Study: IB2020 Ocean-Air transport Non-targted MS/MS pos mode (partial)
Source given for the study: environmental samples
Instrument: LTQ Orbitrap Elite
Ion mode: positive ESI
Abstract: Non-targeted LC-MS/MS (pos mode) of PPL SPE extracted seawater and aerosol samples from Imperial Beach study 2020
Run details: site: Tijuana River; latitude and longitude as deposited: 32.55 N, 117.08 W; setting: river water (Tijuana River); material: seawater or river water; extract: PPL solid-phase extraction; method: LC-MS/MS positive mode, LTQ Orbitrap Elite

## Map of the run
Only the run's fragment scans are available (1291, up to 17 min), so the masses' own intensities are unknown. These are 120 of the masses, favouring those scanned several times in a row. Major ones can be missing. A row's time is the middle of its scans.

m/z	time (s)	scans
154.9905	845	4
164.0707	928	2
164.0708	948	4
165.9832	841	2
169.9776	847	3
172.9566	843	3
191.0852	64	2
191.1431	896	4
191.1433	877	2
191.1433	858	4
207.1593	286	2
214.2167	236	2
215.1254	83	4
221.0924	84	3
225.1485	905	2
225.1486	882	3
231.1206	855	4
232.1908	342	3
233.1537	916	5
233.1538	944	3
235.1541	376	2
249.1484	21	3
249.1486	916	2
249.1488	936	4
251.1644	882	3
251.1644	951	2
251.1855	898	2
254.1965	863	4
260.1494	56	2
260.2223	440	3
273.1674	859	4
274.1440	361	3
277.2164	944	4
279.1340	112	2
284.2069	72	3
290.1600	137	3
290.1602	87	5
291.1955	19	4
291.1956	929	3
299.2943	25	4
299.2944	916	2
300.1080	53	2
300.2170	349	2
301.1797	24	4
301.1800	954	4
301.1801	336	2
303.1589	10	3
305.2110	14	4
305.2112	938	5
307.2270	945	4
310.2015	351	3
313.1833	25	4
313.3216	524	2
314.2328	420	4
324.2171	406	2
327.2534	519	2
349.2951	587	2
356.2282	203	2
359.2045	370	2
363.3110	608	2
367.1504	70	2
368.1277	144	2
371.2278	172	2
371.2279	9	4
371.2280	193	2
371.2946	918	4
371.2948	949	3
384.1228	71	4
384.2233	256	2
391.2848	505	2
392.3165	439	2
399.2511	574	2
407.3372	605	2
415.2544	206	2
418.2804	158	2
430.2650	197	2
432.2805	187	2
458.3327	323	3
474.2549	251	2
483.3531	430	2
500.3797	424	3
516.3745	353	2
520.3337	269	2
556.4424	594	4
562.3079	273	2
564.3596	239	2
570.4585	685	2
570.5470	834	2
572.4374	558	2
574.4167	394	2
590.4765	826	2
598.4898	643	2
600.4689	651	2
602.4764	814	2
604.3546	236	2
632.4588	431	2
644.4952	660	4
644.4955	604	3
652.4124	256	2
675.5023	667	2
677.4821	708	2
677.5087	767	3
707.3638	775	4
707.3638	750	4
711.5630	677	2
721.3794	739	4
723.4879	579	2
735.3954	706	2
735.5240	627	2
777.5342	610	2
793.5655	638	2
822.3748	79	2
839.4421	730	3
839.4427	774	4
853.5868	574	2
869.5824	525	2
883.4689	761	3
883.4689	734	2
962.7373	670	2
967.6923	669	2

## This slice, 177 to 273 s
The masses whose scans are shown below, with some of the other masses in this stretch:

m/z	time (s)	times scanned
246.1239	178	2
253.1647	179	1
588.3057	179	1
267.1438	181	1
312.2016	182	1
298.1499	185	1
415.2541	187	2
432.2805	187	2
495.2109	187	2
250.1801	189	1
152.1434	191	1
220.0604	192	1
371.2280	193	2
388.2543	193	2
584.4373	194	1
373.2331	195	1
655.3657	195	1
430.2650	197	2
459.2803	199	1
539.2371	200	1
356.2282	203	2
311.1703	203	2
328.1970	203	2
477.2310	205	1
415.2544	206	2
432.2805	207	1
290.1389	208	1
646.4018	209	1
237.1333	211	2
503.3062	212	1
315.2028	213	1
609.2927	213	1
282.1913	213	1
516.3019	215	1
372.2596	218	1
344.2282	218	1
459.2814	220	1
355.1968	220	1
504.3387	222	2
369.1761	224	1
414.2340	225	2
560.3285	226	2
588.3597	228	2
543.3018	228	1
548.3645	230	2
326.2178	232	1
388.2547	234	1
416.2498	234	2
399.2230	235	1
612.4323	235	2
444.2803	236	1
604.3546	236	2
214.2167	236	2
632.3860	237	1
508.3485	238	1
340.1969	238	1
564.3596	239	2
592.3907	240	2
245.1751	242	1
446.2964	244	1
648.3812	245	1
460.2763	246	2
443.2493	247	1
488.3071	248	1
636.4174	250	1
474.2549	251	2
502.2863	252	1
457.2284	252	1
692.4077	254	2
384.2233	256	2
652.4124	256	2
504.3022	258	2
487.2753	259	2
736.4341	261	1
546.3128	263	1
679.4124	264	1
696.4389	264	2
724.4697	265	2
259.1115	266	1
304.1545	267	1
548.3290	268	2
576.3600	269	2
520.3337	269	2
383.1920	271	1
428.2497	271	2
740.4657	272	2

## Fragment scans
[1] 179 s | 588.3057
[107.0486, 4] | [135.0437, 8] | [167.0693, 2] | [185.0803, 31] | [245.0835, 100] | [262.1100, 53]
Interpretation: Ranked ion formulas (unconfirmed): C25H50NO12S+, score 0.88. Under C25H50NO12S+: assigned ions: 262.1100 C11H20NO4S+, 245.0835 C11H17O4S+, 185.0803 C9H13O4+, 135.0437 C8H7O2+.

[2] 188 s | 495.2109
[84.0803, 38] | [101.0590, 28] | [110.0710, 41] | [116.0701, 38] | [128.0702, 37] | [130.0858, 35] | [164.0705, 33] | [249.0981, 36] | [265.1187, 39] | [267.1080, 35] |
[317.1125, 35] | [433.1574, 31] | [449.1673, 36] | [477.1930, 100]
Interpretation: Precursor loses C2H6O to 449.1673. By mass alone: 130.0858 C6H12NO2+, 128.0702 C6H10NO2+, 116.0701 C5H10NO2+, 110.0710 C5H8N3+, 101.0590 C5H9O2+, 84.0803 C5H10N+. Often a marker: 110.0710 (histidine immonium), 84.0803 (lysine or pipecolate immonium); isomers are possible.

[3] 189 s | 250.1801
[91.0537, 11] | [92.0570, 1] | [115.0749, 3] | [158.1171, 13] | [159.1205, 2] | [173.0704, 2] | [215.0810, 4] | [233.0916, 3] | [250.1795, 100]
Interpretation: C15H24NO2+; most likely C15H24NO2 as [M]+. No structure assigned. Estimated probability 0.71.
Chance of each structure for C15H24NO2 [M]+:
  COC(=O)CCCC[N+](C)(C)Cc1ccccc1 (in silico), p=0.08
  C[N+](C)(CCCCCC(=O)O)Cc1ccccc1 (in silico), p=0.03
  benzyl-dimethyl-(3-propanoyloxypropyl)azanium, CCC(=O)OCCC[N+](C)(C)Cc1ccccc1, p=0.03
  none of these, p=0.86
Fragment ions:
  91.0537 C7H7+ (loss of C8H17NO2)
  115.0749 C6H11O2+ (loss of C9H13N)
  158.1171 C8H16NO2+ (loss of C7H8)
  250.1795 C15H24NO2+ (precursor)

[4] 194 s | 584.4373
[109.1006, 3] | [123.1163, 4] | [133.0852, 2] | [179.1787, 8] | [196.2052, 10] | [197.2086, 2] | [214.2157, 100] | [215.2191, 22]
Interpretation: Ranked ion formulas (unconfirmed): C29H62NO10+, score 0.70. The first would be C29H58O10 as [M+NH4]+. Under C29H62NO10+: peaks explained: 214.2157 C13H28NO+, 196.2052 C13H26N+, 179.1787 C13H23+, 123.1163 C9H15+.

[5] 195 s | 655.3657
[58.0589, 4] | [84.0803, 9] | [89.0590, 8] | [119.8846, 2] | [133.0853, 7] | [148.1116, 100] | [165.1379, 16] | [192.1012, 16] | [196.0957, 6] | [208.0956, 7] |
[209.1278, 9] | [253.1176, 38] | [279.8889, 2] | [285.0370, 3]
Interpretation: Ranked ion formulas (unconfirmed): C29H55N2O14+, score 0.19. By mass alone: 165.1379 C10H17N2+, 148.1116 C10H14N+, 133.0853 C6H13O3+, 89.0590 C4H9O2+, 84.0803 C5H10N+.

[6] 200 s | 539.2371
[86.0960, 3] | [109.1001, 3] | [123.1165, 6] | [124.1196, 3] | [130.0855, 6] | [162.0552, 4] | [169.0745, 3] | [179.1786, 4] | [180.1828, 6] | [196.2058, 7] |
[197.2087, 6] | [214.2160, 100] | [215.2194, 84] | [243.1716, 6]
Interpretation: By mass alone: 130.0855 C6H12NO2+, 123.1165 C9H15+.

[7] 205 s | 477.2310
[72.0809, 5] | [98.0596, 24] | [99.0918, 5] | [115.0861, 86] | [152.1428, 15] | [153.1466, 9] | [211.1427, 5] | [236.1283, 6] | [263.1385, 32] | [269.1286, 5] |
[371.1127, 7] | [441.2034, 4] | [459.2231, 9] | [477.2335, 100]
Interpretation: By mass alone: 152.1428 C10H18N+, 115.0861 C5H11N2O+, 99.0918 C5H11N2+, 98.0596 C5H8NO+, 72.0809 C4H10N+.

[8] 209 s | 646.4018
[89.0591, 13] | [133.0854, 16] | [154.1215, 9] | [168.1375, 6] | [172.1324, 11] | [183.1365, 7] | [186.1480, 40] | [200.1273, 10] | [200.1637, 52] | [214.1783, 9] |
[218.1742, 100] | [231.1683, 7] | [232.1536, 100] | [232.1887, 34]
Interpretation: Tentative composition C29H60NO14+. This spectrum alone may not be enough to confirm it. Estimated probability 0.73.
Fragment ions:
  89.0591 C4H9O2+
  133.0854 C6H13O3+
  154.1215 C9H16NO+
  168.1375 C10H18NO+
  172.1324 C9H18NO2+
  183.1365 C11H19O2+
  186.1480 C10H20NO2+
  200.1273 C10H18NO3+
  200.1637 C11H22NO2+
  218.1742 C11H24NO3+
  232.1536 C11H22NO4+

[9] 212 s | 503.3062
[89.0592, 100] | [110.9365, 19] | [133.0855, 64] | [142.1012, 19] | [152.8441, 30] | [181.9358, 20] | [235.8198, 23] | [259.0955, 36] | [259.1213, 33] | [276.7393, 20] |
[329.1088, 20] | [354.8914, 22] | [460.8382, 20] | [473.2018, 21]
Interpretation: Likely undecaethylene glycol, OCCOCCOCCOCCOCCOCCOCCOCCOCCOCCOCCO (C22H46O12, [M+H]+).

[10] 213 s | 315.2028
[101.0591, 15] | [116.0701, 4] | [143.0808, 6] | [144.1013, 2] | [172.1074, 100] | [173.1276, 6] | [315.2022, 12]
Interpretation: Ranked ion formulas (unconfirmed): C14H27N4O4+, score 0.78. The first would be C14H26N4O4 as [M+H]+. Under C14H27N4O4+: assigned ions: 173.1276 C8H17N2O2+, 172.1074 C7H14N3O2+, 143.0808 C6H11N2O2+, 116.0701 C5H10NO2+, 101.0591 C5H9O2+.

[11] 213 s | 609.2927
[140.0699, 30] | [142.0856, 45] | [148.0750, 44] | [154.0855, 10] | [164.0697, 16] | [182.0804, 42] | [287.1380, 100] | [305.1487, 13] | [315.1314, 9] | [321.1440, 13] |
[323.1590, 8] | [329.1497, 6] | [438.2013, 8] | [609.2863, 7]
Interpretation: By mass alone: 154.0855 C8H12NO2+, 142.0856 C7H12NO2+, 140.0699 C7H10NO2+.

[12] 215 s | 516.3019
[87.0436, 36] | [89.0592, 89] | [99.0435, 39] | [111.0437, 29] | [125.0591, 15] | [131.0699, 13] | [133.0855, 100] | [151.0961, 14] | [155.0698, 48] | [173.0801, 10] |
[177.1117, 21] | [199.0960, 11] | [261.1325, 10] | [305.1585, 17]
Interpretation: Tentative composition C22H46NO12+. Estimated probability 0.69.
Chance of each structure for C22H42O12 [M+NH4]+:
  OCCOCCOCCOCCOC1COC2C(OCCOCCOCCOCCO)COC12, p=0.28
  O=C(CCCCC(=O)OCCOCCOCCOCCO)OCCOCCOCCOCCO, p=0.06
  OCCOCCOCCOCCOCCOC1COC2C(OCCOCCOCCO)COC12 (in silico), p=0.03
  none of these, p=0.63
Fragment ions:
  87.0436 C4H7O2+
  89.0592 C4H9O2+
  99.0435 C5H7O2+
  111.0437 C6H7O2+
  125.0591 C7H9O2+
  131.0699 C6H11O3+
  133.0855 C6H13O3+
  151.0961 C6H15O4+
  155.0698 C8H11O3+
  173.0801 C8H13O4+
  177.1117 C8H17O4+
  199.0960 C10H15O4+
  261.1325 C12H21O6+

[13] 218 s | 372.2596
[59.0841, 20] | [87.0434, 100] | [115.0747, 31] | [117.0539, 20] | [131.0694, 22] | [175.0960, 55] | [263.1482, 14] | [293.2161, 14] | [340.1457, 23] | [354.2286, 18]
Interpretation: C16H38NO8+; most likely C16H34O8 as [M+NH4]+. No structure assigned. This scan alone may not settle the call. Estimated probability 0.86.
Fragment ions:
  87.0434 C4H7O2+
  115.0747 C6H11O2+
  117.0539 C5H9O3+
  131.0694 C6H11O3+
  175.0960 C8H15O4+

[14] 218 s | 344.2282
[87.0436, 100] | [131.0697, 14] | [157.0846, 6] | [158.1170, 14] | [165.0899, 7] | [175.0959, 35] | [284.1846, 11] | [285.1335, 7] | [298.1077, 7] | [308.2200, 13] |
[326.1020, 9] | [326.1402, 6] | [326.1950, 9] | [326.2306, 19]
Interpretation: By mass alone: 131.0697 C6H11O3+, 87.0436 C4H7O2+.

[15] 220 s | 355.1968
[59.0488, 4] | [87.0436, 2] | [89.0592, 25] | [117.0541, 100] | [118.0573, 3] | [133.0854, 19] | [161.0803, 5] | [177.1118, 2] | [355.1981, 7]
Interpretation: [M+H]+ of C15H30O9; best candidate, uncertain: COC(=O)COCCOCCOCCOCCOCCOCCO. Estimated probability 0.62. Class: Carboxylic acids and derivatives.
Chance of each structure for C15H30O9 [M+H]+:
  COC(=O)COCCOCCOCCOCCOCCOCCO, p=0.62
  none of these, p=0.38
Fragment ions:
  59.0488 C3H7O+
  89.0592 C4H9O2+
  117.0541 C5H9O3+
  133.0854 C6H13O3+
  161.0803 C7H13O4+ (loss of C8H18O5)
  355.1981 C15H31O9+ (precursor)

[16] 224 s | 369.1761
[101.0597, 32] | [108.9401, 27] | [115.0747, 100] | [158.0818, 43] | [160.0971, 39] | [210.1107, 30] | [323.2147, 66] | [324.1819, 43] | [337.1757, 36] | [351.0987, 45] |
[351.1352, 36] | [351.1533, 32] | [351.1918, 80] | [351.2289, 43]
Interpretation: By mass alone: 115.0747 C6H11O2+, 101.0597 C5H9O2+.

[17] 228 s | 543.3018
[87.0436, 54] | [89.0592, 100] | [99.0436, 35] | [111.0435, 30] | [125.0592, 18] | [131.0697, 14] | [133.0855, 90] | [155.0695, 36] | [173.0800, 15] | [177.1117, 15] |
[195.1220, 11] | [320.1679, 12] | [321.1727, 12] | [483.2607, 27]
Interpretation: C24H47O13+; most likely C24H46O13 as [M+H]+. No structure assigned. Estimated probability 0.89.
Chance of each structure for C24H46O13 [M+H]+:
  OCCOCCOCCOCCOCCOC1COC2C(OCCOCCOCCOCCO)COC12 (in silico), p=0.09
  O=C(O)CCCCC(=O)OCCOCCOCCOCCOCCOCCOCCOCCOCCO, p=0.04
  none of these, p=0.87
Fragment ions:
  87.0436 C4H7O2+
  89.0592 C4H9O2+
  99.0436 C5H7O2+
  111.0435 C6H7O2+
  125.0592 C7H9O2+
  131.0697 C6H11O3+
  133.0855 C6H13O3+
  155.0695 C8H11O3+
  173.0800 C8H13O4+
  177.1117 C8H17O4+
  195.1220 C8H19O5+

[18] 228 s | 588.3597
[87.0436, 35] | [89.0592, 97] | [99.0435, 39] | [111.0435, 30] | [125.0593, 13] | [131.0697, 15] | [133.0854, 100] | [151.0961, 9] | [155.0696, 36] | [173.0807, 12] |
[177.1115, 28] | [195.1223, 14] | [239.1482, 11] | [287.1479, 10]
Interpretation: C26H54NO13+; most likely C26H50O13 as [M+NH4]+. No structure assigned. Estimated probability 0.85.
Fragment ions:
  87.0436 C4H7O2+
  89.0592 C4H9O2+
  99.0435 C5H7O2+
  111.0435 C6H7O2+
  125.0593 C7H9O2+
  131.0697 C6H11O3+
  133.0854 C6H13O3+
  151.0961 C6H15O4+
  155.0696 C8H11O3+
  173.0807 C8H13O4+
  177.1115 C8H17O4+
  195.1223 C8H19O5+
  239.1482 C10H23O6+
  287.1479 C14H23O6+

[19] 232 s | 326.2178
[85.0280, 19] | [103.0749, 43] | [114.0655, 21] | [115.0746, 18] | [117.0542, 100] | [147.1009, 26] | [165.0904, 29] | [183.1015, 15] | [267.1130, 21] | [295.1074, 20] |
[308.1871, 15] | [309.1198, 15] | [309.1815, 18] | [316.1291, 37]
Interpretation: C14H32NO7+; most likely C14H28O7 as [M+NH4]+. No structure assigned. This scan alone may not settle the call. Estimated probability 0.89.
Chance of each structure for C14H28O7 [M+NH4]+:
  CCOC(=O)CCOCCOCCOCCOCCOC, p=0.10
  none of these, p=0.90
Fragment ions:
  85.0280 C4H5O2+
  103.0749 C5H11O2+
  115.0746 C6H11O2+
  117.0542 C5H9O3+
  147.1009 C7H15O3+ (loss of C7H17NO4)
  165.0904 C10H13O2+

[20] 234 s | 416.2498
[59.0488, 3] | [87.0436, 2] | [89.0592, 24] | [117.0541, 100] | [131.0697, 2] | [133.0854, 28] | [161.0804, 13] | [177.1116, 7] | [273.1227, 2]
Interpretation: Likely COC(=O)COCCOCCOCCOCCOCCOCCOCCO (C17H34O10, [M+NH4]+). Estimated probability 0.70.
Chance of each structure for C17H34O10 [M+NH4]+:
  COC(=O)COCCOCCOCCOCCOCCOCCOCCO, p=0.70
  O=C(O)CCOCCOCCOCCOCCOCCOCCOCCO, p=0.04
  none of these, p=0.26
Fragment ions:
  89.0592 C4H9O2+ (piece *CCOCCO)
  117.0541 C5H9O3+
  133.0854 C6H13O3+ (piece *CCOCCOCCO)
  161.0804 C7H13O4+
  177.1116 C8H17O4+ (piece *CCOCCOCCOCCO)

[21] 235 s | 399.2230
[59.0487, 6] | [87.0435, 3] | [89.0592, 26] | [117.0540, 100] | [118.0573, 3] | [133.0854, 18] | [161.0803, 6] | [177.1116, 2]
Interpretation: Appears at about the same time as scan 20, and the two masses fit one molecule, C17H34O10, as [M+NH4]+ there and [M+H]+ here. [M+H]+ of C17H34O10; best candidate, uncertain: COC(=O)COCCOCCOCCOCCOCCOCCOCCO. Estimated probability 0.60. Class: Carboxylic acids and derivatives.
Chance of each structure for C17H34O10 [M+H]+:
  COC(=O)COCCOCCOCCOCCOCCOCCOCCO, p=0.60
  O=C(O)CCOCCOCCOCCOCCOCCOCCOCCO, p=0.05
  none of these, p=0.35
Fragment ions:
  59.0487 C3H7O+
  89.0592 C4H9O2+
  117.0540 C5H9O3+
  133.0854 C6H13O3+
  161.0803 C7H13O4+

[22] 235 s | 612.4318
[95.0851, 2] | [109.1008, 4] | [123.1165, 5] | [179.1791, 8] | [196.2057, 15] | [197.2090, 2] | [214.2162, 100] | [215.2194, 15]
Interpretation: Ranked ion formulas (unconfirmed): C30H62NO11+, score 0.49. By mass alone: 123.1165 C9H15+.

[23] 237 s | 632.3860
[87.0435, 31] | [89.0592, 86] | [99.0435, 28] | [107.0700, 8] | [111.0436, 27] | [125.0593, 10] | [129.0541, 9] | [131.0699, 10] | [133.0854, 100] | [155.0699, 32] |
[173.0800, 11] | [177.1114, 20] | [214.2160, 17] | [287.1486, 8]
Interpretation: Tentative composition C28H58NO14+. Estimated probability 0.59.
Fragment ions:
  87.0435 C4H7O2+
  89.0592 C4H9O2+
  99.0435 C5H7O2+
  107.0700 C4H11O3+
  111.0436 C6H7O2+
  125.0593 C7H9O2+
  129.0541 C6H9O3+
  131.0699 C6H11O3+
  133.0854 C6H13O3+
  155.0699 C8H11O3+
  173.0800 C8H13O4+
  177.1114 C8H17O4+
  214.2160 C13H28NO+
  287.1486 C14H23O6+

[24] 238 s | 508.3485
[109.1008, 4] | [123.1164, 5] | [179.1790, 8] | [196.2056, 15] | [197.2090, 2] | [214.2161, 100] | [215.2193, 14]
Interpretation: Ranked ion formulas (unconfirmed): C25H50NO9+, score 0.81. The first would be C25H46O9 as [M+NH4]+. Under C25H50NO9+: fragments: 214.2161 C13H28NO+, 196.2056 C13H26N+, 179.1790 C13H23+, 123.1164 C9H15+.

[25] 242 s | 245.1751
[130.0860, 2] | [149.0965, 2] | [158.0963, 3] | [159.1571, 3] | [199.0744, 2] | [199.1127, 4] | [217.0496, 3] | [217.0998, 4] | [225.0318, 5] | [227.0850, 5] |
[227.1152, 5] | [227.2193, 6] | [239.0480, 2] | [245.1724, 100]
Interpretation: By mass alone: 158.0963 C11H12N+.

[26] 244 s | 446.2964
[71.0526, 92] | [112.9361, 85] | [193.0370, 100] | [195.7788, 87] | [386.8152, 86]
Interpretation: Composition C19H44NO10+; not identified further. This scan alone may not settle the call.

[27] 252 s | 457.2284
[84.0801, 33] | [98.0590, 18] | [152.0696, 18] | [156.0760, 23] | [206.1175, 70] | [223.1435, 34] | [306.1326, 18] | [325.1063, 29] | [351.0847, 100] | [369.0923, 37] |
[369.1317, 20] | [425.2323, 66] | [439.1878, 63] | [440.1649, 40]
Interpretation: By mass alone: 156.0760 C6H10N3O2+, 152.0696 C8H10NO2+, 84.0801 C5H10N+. Often a marker: 84.0801 (lysine or pipecolate immonium); isomers are possible.

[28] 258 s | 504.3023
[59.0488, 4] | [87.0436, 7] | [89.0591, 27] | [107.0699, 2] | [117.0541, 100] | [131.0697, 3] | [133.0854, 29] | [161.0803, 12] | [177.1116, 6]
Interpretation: Likely COC(=O)COCCOCCOCCOCCOCCOCCOCCOCCOCCO (C21H42O12, [M+NH4]+). Estimated probability 0.79.
Chance of each structure for C21H42O12 [M+NH4]+:
  COC(=O)COCCOCCOCCOCCOCCOCCOCCOCCOCCO, p=0.79
  none of these, p=0.21
Fragment ions:
  87.0436 C4H7O2+
  89.0591 C4H9O2+ (piece *CCOCCO)
  117.0541 C5H9O3+
  133.0854 C6H13O3+ (piece *CCOCCOCCO)
  161.0803 C7H13O4+
  177.1116 C8H17O4+ (piece *CCOCCOCCOCCO)

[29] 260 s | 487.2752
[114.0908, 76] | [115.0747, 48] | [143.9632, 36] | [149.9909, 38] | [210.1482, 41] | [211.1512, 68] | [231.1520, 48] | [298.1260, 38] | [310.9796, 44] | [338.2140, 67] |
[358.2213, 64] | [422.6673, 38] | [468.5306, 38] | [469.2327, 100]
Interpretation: Elutes with scan 28, and the two masses fit one molecule, C21H42O12, as [M+NH4]+ there and [M+H]+ here. So this ion is probably C21H43O12+.

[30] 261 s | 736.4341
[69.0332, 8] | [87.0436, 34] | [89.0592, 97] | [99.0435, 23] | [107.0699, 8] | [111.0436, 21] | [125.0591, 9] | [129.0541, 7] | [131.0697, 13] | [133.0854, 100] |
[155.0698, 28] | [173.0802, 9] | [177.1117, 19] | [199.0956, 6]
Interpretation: C32H66NO17+; most likely C32H62O17 as [M+NH4]+. No structure assigned. Estimated probability 0.88.
Chance of each structure for C32H62O17 [M+NH4]+:
  OCCOCCOCCOCCOCCOCCOCCOC1COC2C(OCCOCCOCCOCCOCCOCCO)COC12 (in silico), p=0.12
  none of these, p=0.88
Fragment ions:
  69.0332 C4H5O+
  87.0436 C4H7O2+
  89.0592 C4H9O2+
  99.0435 C5H7O2+
  107.0699 C4H11O3+
  111.0436 C6H7O2+
  125.0591 C7H9O2+
  129.0541 C6H9O3+
  131.0697 C6H11O3+
  133.0854 C6H13O3+
  155.0698 C8H11O3+
  173.0802 C8H13O4+
  177.1117 C8H17O4+
  199.0956 C10H15O4+

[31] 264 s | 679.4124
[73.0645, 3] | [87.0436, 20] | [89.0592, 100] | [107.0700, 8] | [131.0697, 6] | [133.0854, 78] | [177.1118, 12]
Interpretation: Likely HO-PEG15-OH, OCCOCCOCCOCCOCCOCCOCCOCCOCCOCCOCCOCCOCCOCCOCCO (C30H62O16, [M+H]+). Estimated probability 0.86. Class: Organooxygen compounds.
Chance of each structure for C30H62O16 [M+H]+:
  HO-PEG15-OH, OCCOCCOCCOCCOCCOCCOCCOCCOCCOCCOCCOCCOCCOCCOCCO, p=0.86
  none of these, p=0.14
Fragment ions:
  87.0436 C4H7O2+
  89.0592 C4H9O2+ (piece *CCOCCO)
  107.0700 C4H11O3+ (piece *OCCOCCO)
  131.0697 C6H11O3+
  133.0854 C6H13O3+ (piece *CCOCCOCCO)
  177.1118 C8H17O4+ (piece *CCOCCOCCOCCO)

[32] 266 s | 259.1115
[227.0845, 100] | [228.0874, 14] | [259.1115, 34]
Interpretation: [M+H]+ of C11H18N2O3S; best candidate, uncertain: COC(=O)CCCCC1SCC2NC(=O)NC21. Estimated probability 0.64. Class: Biotin and derivatives.
Chance of each structure for C11H18N2O3S [M+H]+:
  COC(=O)CCCCC1SCC2NC(=O)NC21, p=0.64
  none of these, p=0.36
Fragment ions:
  227.0845 C10H15N2O2S+ (loss of CH4O)
  259.1115 C11H19N2O3S+ (precursor)

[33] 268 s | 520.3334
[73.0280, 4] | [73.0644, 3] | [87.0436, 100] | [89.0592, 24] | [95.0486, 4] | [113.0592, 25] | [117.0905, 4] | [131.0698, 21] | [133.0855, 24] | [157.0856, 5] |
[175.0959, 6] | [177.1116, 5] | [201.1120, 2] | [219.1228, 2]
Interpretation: Likely undecaethylene glycol, OCCOCCOCCOCCOCCOCCOCCOCCOCCOCCOCCO (C22H46O12, [M+NH4]+). Estimated probability 0.71. Class: Organooxygen compounds.
Chance of each structure for C22H46O12 [M+NH4]+:
  undecaethylene glycol, OCCOCCOCCOCCOCCOCCOCCOCCOCCOCCOCCO, p=0.71
  none of these, p=0.29
Fragment ions:
  87.0436 C4H7O2+
  89.0592 C4H9O2+ (piece *CCOCCO)
  113.0592 C6H9O2+
  117.0905 C6H13O2+
  131.0698 C6H11O3+
  133.0855 C6H13O3+ (piece *CCOCCOCCO)
  157.0856 C8H13O3+
  175.0959 C8H15O4+
  177.1116 C8H17O4+ (piece *CCOCCOCCOCCO)

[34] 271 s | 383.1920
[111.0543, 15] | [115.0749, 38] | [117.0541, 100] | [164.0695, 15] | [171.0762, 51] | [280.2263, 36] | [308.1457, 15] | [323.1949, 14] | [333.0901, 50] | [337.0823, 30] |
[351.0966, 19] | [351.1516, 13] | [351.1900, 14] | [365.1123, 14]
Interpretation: Tentative composition C16H31O10+.

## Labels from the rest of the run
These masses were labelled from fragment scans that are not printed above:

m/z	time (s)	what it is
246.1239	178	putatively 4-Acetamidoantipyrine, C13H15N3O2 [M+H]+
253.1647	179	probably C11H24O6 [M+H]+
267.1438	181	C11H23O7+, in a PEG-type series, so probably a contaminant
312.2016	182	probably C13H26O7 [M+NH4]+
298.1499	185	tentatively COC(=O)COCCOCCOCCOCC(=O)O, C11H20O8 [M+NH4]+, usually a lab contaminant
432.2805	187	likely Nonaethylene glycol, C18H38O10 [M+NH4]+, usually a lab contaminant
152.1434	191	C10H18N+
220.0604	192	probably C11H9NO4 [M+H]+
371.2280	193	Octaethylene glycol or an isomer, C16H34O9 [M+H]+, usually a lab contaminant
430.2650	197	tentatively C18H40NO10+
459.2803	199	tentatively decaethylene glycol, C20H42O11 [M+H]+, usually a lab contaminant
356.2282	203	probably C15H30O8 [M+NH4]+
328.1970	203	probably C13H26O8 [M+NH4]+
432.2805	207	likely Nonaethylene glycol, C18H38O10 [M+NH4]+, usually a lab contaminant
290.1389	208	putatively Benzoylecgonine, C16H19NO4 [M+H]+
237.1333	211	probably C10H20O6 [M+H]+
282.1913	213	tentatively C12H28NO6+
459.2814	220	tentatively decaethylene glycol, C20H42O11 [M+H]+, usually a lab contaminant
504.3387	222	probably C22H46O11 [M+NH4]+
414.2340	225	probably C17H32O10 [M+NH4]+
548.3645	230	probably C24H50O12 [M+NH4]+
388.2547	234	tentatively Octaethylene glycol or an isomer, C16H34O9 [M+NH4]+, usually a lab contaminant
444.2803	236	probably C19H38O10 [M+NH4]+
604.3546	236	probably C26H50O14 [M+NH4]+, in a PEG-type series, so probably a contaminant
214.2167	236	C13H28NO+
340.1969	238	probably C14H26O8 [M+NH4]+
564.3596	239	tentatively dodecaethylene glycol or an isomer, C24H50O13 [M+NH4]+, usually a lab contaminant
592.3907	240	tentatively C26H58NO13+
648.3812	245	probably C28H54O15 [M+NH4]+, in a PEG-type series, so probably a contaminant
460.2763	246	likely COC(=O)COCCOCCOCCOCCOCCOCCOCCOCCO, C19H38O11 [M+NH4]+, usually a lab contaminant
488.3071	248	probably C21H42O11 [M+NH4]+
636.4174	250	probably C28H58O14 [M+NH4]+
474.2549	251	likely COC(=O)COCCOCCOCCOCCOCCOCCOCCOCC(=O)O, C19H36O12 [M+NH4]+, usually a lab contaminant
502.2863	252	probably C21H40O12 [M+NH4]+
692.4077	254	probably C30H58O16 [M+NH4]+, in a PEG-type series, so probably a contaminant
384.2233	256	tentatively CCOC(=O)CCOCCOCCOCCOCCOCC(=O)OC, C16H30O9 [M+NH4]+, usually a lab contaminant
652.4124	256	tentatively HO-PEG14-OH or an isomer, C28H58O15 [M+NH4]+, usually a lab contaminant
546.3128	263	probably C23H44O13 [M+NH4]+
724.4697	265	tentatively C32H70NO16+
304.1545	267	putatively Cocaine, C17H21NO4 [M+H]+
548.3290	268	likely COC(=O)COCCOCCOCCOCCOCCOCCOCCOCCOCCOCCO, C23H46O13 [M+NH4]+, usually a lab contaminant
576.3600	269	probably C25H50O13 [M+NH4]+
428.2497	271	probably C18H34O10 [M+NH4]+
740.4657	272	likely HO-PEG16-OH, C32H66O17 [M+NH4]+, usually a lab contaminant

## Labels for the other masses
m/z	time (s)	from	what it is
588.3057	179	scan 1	no label
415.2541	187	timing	probably [M+H]+ of the molecule that gives 432.2805 (likely Nonaethylene glycol), usually a lab contaminant
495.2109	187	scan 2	no label
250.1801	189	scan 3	probably C15H24NO2 [M]+
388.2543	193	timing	probably [M+NH4]+ of the molecule that gives 371.2280 (Octaethylene glycol or an isomer), usually a lab contaminant
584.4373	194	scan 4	no label
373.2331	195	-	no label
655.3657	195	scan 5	no label
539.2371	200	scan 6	no label
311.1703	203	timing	probably [M+H]+ of the molecule that gives 328.1970 (C13H26O8)
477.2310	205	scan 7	no label
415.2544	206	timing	probably [M+H]+ of the molecule that gives 432.2805 (likely Nonaethylene glycol), usually a lab contaminant
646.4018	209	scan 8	tentatively C29H60NO14+
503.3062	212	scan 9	likely undecaethylene glycol, C22H46O12 [M+H]+, usually a lab contaminant
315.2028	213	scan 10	no label
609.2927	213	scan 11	no label
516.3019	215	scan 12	tentatively C22H46NO12+, in a PEG-type series, so probably a contaminant
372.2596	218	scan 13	probably C16H34O8 [M+NH4]+
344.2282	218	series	likely an ethoxylated polymer, in a series with steps of C2H4O
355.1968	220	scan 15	tentatively COC(=O)COCCOCCOCCOCCOCCOCCO, C15H30O9 [M+H]+, usually a lab contaminant
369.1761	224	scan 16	no label
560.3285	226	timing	probably [M+NH4]+ of the molecule that gives 543.3018 (C24H46O13)
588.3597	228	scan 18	probably C26H50O13 [M+NH4]+
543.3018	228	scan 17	probably C24H46O13 [M+H]+
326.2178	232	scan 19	probably C14H28O7 [M+NH4]+
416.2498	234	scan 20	likely COC(=O)COCCOCCOCCOCCOCCOCCOCCO, C17H34O10 [M+NH4]+, usually a lab contaminant
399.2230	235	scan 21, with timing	probably [M+H]+ of the molecule that gives 416.2498 (likely COC(=O)COCCOCCOCCOCCOCCOCCOCCO), usually a lab contaminant
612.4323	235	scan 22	no label
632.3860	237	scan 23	tentatively C28H58NO14+
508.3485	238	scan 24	no label
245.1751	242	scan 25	no label
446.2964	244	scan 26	probably C19H44NO10+
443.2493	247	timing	probably [M+H]+ of the molecule that gives 460.2763 (likely COC(=O)COCCOCCOCCOCCOCCOCCOCCOCCO), usually a lab contaminant
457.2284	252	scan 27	no label
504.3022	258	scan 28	likely COC(=O)COCCOCCOCCOCCOCCOCCOCCOCCOCCO, C21H42O12 [M+NH4]+, usually a lab contaminant
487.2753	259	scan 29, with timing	probably [M+H]+ of the molecule that gives 504.3022 (likely COC(=O)COCCOCCOCCOCCOCCOCCOCCOCCOCCO), usually a lab contaminant
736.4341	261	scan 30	probably C32H62O17 [M+NH4]+, in a PEG-type series, so probably a contaminant
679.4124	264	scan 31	likely HO-PEG15-OH, C30H62O16 [M+H]+, usually a lab contaminant
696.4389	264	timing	probably [M+NH4]+ of the molecule that gives 679.4124 (likely HO-PEG15-OH), usually a lab contaminant
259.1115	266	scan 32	tentatively COC(=O)CCCCC1SCC2NC(=O)NC21, C11H18N2O3S [M+H]+
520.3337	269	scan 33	likely undecaethylene glycol, C22H46O12 [M+NH4]+, usually a lab contaminant
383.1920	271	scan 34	tentatively C16H31O10+

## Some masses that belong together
- At 187 s, 2 masses probably come from one molecule, likely Nonaethylene glycol (C18H38O10), usually a lab contaminant: 432.2805 [M+NH4]+ and 415.2541 [M+H]+.
- At 193 s, 2 masses probably come from one molecule, Octaethylene glycol or an isomer (C16H34O9), usually a lab contaminant: 371.2280 [M+H]+ and 388.2543 [M+NH4]+.
- At 203 s, 2 masses probably come from one molecule, C13H26O8: 328.1970 [M+NH4]+ and 311.1703 [M+H]+.
- At 207 s, 2 masses probably come from one molecule, likely Nonaethylene glycol (C18H38O10), usually a lab contaminant: 432.2805 [M+NH4]+ and 415.2544 [M+H]+.
- At 228 s, 2 masses probably come from one molecule, C24H46O13: 543.3018 [M+H]+ and 560.3285 [M+NH4]+.
- At 234 s, 2 masses probably come from one molecule, likely COC(=O)COCCOCCOCCOCCOCCOCCOCCO (C17H34O10), usually a lab contaminant: 416.2498 [M+NH4]+ and 399.2230 [M+H]+.
- At 246 s, 2 masses probably come from one molecule, likely COC(=O)COCCOCCOCCOCCOCCOCCOCCOCCO (C19H38O11), usually a lab contaminant: 460.2763 [M+NH4]+ and 443.2493 [M+H]+.
- At 258 s, 2 masses probably come from one molecule, likely COC(=O)COCCOCCOCCOCCOCCOCCOCCOCCOCCO (C21H42O12), usually a lab contaminant: 504.3022 [M+NH4]+ and 487.2753 [M+H]+.
- At 264 s, 2 masses probably come from one molecule, likely HO-PEG15-OH (C30H62O16), usually a lab contaminant: 679.4124 [M+H]+ and 696.4389 [M+NH4]+.